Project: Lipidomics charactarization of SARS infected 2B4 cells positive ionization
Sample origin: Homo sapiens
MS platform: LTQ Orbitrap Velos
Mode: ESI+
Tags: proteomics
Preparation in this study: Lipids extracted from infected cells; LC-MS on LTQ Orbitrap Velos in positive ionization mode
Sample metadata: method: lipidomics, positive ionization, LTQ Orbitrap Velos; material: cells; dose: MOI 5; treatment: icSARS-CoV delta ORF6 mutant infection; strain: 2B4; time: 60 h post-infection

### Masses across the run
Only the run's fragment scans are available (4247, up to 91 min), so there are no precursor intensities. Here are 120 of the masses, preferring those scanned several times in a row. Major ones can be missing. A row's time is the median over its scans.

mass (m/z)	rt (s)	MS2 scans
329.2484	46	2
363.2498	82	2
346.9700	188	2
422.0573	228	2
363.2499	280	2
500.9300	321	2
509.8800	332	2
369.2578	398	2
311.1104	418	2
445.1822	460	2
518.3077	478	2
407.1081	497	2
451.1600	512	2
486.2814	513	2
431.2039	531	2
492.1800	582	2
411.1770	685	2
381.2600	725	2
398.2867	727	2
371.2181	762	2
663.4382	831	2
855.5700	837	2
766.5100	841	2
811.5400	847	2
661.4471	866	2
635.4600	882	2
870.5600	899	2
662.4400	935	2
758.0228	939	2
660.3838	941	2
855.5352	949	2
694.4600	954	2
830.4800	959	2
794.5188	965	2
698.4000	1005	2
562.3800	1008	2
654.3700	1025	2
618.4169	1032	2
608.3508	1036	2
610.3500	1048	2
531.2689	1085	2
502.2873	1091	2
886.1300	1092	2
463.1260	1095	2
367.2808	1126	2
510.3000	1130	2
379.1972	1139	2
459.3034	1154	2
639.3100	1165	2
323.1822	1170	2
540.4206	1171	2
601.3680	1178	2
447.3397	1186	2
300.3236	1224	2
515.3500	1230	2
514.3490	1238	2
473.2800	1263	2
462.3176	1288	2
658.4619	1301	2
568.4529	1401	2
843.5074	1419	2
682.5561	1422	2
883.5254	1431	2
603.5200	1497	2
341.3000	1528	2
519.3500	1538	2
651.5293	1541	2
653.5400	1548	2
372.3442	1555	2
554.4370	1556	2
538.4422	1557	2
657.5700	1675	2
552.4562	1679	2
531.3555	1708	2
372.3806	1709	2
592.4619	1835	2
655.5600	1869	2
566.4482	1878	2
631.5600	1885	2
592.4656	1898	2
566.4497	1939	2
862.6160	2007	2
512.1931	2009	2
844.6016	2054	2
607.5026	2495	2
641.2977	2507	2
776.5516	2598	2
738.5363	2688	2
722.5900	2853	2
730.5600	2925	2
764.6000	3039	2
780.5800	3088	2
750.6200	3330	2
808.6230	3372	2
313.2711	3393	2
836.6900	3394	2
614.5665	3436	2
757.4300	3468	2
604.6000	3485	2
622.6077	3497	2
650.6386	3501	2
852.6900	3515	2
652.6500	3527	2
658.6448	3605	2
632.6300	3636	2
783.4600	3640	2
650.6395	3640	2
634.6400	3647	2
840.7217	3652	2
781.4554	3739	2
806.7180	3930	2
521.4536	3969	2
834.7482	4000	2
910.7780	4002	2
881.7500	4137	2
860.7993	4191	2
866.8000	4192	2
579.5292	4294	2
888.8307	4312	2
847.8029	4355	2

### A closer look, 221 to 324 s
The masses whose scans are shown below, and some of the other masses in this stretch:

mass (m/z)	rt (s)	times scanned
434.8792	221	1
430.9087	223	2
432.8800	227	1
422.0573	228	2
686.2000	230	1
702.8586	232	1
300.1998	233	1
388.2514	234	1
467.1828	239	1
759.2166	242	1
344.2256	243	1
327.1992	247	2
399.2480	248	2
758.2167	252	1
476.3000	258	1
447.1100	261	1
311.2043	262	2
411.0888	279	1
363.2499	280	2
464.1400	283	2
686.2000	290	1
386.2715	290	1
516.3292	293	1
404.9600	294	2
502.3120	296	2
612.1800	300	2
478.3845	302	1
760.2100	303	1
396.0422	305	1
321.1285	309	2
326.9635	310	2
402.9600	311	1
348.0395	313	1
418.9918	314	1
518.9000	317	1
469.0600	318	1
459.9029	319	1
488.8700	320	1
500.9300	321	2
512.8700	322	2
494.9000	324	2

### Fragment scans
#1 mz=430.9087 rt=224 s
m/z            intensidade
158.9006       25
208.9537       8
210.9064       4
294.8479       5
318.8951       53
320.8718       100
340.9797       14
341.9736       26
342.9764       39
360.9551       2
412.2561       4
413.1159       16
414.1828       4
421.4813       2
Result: Likely inorganic or metal-containing ion. Estimated probability 0.65.

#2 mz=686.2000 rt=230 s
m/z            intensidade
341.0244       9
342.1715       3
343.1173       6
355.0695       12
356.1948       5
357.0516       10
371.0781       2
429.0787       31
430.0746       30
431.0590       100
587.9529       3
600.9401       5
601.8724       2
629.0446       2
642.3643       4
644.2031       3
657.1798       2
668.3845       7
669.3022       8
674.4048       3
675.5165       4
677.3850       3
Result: Ranked ion formulas (unconfirmed): C31H37NNaO15+ 0.32. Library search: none.

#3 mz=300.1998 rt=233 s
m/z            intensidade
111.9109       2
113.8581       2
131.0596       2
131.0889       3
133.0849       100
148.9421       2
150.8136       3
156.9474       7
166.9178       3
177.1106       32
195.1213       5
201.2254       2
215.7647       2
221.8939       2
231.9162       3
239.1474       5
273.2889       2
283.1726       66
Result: [M+NH4]+ of C12H26O7, probably Hexaethylene glycol, OCCOCCOCCOCCOCCOCCO. A better scan would help confirm this. Estimated probability 0.79.
Structure candidates for C12H26O7 [M+NH4]+, most likely first:
- Hexaethylene glycol, OCCOCCOCCOCCOCCOCCO 0.79
- none of these 0.21
Peaks:
- 133.0849 = C6H13O3+
- 195.1213 = C8H19O5+ (C4H11NO2 lost)
- 239.1474 = C10H23O6+ (C2H7NO lost)
- 283.1726 = C12H27O7+ (NH3 lost)

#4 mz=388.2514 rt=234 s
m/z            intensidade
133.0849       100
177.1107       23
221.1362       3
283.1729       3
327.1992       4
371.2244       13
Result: [M+NH4]+ of C16H34O9: Octaethylene glycol, OCCOCCOCCOCCOCCOCCOCCOCCO. Estimated probability 0.92. Likely class: Organooxygen compounds.
Structure candidates for C16H34O9 [M+NH4]+, most likely first:
- Octaethylene glycol, OCCOCCOCCOCCOCCOCCOCCOCCO 0.92
- none of these 0.08
Peaks:
- 133.0849 = C6H13O3+
- 177.1107 = C8H17O4+
- 371.2244 = C16H35O9+ (NH3 lost)

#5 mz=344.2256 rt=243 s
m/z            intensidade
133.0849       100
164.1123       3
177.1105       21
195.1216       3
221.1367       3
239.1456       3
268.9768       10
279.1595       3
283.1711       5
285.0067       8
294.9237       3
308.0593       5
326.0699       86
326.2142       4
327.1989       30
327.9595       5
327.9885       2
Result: [M+NH4]+ of C14H30O8: heptaethylene glycol, OCCOCCOCCOCCOCCOCCOCCO. Estimated probability 0.97. Likely class: Organooxygen compounds.
Structure candidates for C14H30O8 [M+NH4]+, most likely first:
- heptaethylene glycol, OCCOCCOCCOCCOCCOCCOCCO 0.97
- none of these 0.03
Peaks:
- 133.0849 = C6H13O3+
- 177.1105 = C8H17O4+
- 326.2142 = C14H32NO7+ (H2O lost)
- 327.1989 = C14H31O8+ (NH3 lost)

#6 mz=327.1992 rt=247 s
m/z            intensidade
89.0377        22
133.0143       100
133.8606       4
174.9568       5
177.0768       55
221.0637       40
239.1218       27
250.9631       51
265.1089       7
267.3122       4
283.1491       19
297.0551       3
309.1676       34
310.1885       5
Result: Appears at about the same time as scan 5, and the two masses fit one molecule, C14H30O8, as [M+NH4]+ there and [M+H]+ here. The ion is then C14H31O8+.

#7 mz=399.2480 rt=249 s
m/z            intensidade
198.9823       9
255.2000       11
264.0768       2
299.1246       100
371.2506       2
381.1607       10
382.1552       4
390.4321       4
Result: [M+H]+ of C18H39O7P, probably Tri(butoxyethyl)phosphate, CCCCOCCOP(=O)(OCCOCCCC)OCCOCCCC. A better scan would help confirm this. Estimated probability 0.71.
Structure candidates for C18H39O7P [M+H]+, most likely first:
- Tri(butoxyethyl)phosphate, CCCCOCCOP(=O)(OCCOCCCC)OCCOCCCC 0.71
- tris[1-(2-methylpropoxy)ethyl] phosphate, CC(C)COC(C)OP(=O)(OC(C)OCC(C)C)OC(C)OCC(C)C 0.04
- tris[2-(2-methylpropoxy)ethyl] phosphate, CC(C)COCCOP(=O)(OCCOCC(C)C)OCCOCC(C)C 0.03
- none of these 0.22
Peaks:
- 299.1246 = C11H24O7P+ (C7H16 lost)

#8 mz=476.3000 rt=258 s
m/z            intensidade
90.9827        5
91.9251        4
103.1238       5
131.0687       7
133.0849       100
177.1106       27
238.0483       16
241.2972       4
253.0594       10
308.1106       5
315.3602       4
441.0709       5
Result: Tentatively decaethylene glycol, OCCOCCOCCOCCOCCOCCOCCOCCOCCOCCO (C20H42O11, [M+NH4]+). Estimated probability 0.59.
Structure candidates for C20H42O11 [M+NH4]+, most likely first:
- decaethylene glycol, OCCOCCOCCOCCOCCOCCOCCOCCOCCOCCO 0.59
- none of these 0.41
Peaks:
- 131.0687 = C6H11O3+
- 133.0849 = C6H13O3+
- 177.1106 = C8H17O4+

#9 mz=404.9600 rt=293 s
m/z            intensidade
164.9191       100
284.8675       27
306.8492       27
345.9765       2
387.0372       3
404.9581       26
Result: Likely inorganic or metal-containing ion. Estimated probability 0.65.

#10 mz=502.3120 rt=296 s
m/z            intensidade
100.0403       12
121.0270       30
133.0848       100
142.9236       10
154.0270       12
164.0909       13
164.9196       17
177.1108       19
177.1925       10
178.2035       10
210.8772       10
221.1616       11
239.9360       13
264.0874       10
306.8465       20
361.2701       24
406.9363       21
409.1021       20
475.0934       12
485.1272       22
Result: Low-mass fragments fit 133.0848 C6H13O3+. Often a marker: 133.0848 (polyethylene glycol unit); isomers are possible. Ranked ion formulas (unconfirmed): C29H44NO6+ 0.17. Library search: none.

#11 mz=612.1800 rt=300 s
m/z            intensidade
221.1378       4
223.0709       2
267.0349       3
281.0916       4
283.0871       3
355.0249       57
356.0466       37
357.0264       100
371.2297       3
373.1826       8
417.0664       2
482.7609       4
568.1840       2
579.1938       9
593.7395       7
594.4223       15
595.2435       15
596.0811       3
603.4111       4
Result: Likely siloxane background ion. A better scan would help confirm this. Estimated probability 0.93.

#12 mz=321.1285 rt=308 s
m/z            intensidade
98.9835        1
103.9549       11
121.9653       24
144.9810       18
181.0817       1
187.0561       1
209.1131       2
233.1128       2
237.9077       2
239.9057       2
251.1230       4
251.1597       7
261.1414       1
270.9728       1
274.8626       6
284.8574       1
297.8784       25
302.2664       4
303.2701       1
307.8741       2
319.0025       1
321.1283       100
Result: Best ion formula, uncertain: C15H22NaO6+. A better scan would help confirm this.

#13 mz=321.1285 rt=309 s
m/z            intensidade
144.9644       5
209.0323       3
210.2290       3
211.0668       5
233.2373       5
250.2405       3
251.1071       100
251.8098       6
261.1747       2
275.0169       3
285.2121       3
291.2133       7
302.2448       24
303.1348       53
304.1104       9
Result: Best ion formula, uncertain: C15H22NaO6+. A better scan would help confirm this. Much of the strong signal is not assigned to this ion.

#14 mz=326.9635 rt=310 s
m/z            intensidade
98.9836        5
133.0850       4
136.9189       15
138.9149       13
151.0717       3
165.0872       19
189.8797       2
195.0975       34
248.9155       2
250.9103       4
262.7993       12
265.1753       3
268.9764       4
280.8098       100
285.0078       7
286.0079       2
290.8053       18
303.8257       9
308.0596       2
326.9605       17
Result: Likely inorganic or metal-containing ion. Estimated probability 0.80.

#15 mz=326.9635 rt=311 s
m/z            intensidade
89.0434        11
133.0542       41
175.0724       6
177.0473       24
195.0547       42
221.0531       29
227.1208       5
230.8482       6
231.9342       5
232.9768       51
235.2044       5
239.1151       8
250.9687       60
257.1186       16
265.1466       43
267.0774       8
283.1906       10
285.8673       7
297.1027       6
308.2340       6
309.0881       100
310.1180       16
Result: Likely inorganic or metal-containing ion. A better scan would help confirm this. Estimated probability 0.78.

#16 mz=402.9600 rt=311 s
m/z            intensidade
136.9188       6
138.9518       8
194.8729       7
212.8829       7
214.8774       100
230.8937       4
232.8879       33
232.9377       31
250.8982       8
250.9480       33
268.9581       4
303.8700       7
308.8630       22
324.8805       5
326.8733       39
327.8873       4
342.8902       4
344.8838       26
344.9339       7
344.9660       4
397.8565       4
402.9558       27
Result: Likely inorganic or metal-containing ion. Estimated probability 0.80.

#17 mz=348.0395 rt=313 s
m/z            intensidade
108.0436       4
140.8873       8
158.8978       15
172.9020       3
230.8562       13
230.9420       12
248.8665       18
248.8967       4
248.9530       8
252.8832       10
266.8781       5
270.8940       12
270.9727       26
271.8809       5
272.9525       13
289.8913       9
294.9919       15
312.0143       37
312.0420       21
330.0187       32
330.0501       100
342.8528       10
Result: Likely inorganic or metal-containing ion. Estimated probability 0.80.

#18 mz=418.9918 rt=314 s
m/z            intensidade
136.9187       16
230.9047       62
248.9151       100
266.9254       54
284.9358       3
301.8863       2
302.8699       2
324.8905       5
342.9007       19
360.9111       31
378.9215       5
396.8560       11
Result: Likely inorganic or metal-containing ion. Estimated probability 0.80.

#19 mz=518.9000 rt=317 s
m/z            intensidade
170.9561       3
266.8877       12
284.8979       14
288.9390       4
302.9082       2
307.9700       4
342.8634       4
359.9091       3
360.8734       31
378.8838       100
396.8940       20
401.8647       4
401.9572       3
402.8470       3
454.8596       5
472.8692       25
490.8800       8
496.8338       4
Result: Likely inorganic or metal-containing ion. Estimated probability 0.80.

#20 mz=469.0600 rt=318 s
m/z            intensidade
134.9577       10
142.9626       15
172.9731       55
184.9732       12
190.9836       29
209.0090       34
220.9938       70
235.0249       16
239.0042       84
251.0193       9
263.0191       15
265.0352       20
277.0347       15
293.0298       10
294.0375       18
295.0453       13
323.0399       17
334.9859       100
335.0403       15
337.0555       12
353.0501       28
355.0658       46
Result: Likely metal adduct ion. Estimated probability 0.51.

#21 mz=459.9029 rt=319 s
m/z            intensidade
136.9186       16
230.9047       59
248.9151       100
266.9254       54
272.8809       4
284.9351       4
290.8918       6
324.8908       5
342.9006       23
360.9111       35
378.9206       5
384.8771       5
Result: Likely inorganic or metal-containing ion. Estimated probability 0.80.

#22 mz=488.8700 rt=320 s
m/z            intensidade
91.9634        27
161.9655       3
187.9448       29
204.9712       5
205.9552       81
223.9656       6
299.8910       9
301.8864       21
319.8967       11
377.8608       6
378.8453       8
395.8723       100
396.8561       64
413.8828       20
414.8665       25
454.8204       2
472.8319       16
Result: Likely inorganic or metal-containing ion. Estimated probability 0.80.

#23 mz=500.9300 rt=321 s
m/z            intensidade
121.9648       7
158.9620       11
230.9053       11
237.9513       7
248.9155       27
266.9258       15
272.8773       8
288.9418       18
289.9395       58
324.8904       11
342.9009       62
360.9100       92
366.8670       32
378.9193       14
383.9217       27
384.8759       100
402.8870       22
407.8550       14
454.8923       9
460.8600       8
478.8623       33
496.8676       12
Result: Likely inorganic or metal-containing ion. Estimated probability 0.80.

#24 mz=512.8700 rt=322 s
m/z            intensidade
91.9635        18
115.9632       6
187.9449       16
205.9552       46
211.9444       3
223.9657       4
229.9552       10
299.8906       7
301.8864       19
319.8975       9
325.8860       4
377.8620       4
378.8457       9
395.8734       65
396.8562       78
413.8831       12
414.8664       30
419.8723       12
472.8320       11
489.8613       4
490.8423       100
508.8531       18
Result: Likely inorganic or metal-containing ion. Estimated probability 0.80.

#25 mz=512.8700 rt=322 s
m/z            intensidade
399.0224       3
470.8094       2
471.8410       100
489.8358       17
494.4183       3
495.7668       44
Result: Likely inorganic or metal-containing ion. Estimated probability 0.65.

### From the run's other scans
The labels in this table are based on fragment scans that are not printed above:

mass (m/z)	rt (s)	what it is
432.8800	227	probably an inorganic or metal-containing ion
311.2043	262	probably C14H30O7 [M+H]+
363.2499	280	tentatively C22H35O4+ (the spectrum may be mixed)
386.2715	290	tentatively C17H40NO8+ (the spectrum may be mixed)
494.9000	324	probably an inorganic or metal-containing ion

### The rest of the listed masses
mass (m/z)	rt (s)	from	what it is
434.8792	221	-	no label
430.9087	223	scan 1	probably an inorganic or metal-containing ion
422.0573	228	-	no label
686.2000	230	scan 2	no label
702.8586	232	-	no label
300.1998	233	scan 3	likely Hexaethylene glycol, C12H26O7 [M+NH4]+, usually a lab contaminant
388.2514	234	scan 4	Octaethylene glycol, C16H34O9 [M+NH4]+, usually a lab contaminant
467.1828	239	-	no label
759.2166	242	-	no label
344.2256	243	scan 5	heptaethylene glycol, C14H30O8 [M+NH4]+, usually a lab contaminant
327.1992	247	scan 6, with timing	probably [M+H]+ of the molecule that gives 344.2256 (heptaethylene glycol), usually a lab contaminant
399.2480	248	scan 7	likely Tri(butoxyethyl)phosphate, C18H39O7P [M+H]+, usually a lab contaminant
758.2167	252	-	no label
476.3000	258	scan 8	tentatively decaethylene glycol, C20H42O11 [M+NH4]+, usually a lab contaminant
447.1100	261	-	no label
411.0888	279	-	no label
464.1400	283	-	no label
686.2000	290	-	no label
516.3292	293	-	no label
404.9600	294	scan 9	probably an inorganic or metal-containing ion
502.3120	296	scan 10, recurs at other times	no label (perhaps background, or a peak's tail)
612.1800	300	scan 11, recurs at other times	probably a siloxane background ion (perhaps background, or a peak's tail)
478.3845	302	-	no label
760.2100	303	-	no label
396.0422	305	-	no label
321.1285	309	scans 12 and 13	tentatively C15H22NaO6+
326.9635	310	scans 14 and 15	probably an inorganic or metal-containing ion
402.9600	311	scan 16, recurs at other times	probably an inorganic or metal-containing ion (perhaps background, or a peak's tail)
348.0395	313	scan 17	probably an inorganic or metal-containing ion
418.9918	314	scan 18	probably an inorganic or metal-containing ion
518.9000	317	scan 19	probably an inorganic or metal-containing ion
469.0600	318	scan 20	probably a metal adduct ion
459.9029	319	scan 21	probably an inorganic or metal-containing ion
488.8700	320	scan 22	probably an inorganic or metal-containing ion
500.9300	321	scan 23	probably an inorganic or metal-containing ion
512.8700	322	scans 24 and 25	probably an inorganic or metal-containing ion

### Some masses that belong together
- At 243 s, 2 masses probably come from one molecule, heptaethylene glycol (C14H30O8), usually a lab contaminant: 344.2256 [M+NH4]+ and 327.1992 [M+H]+.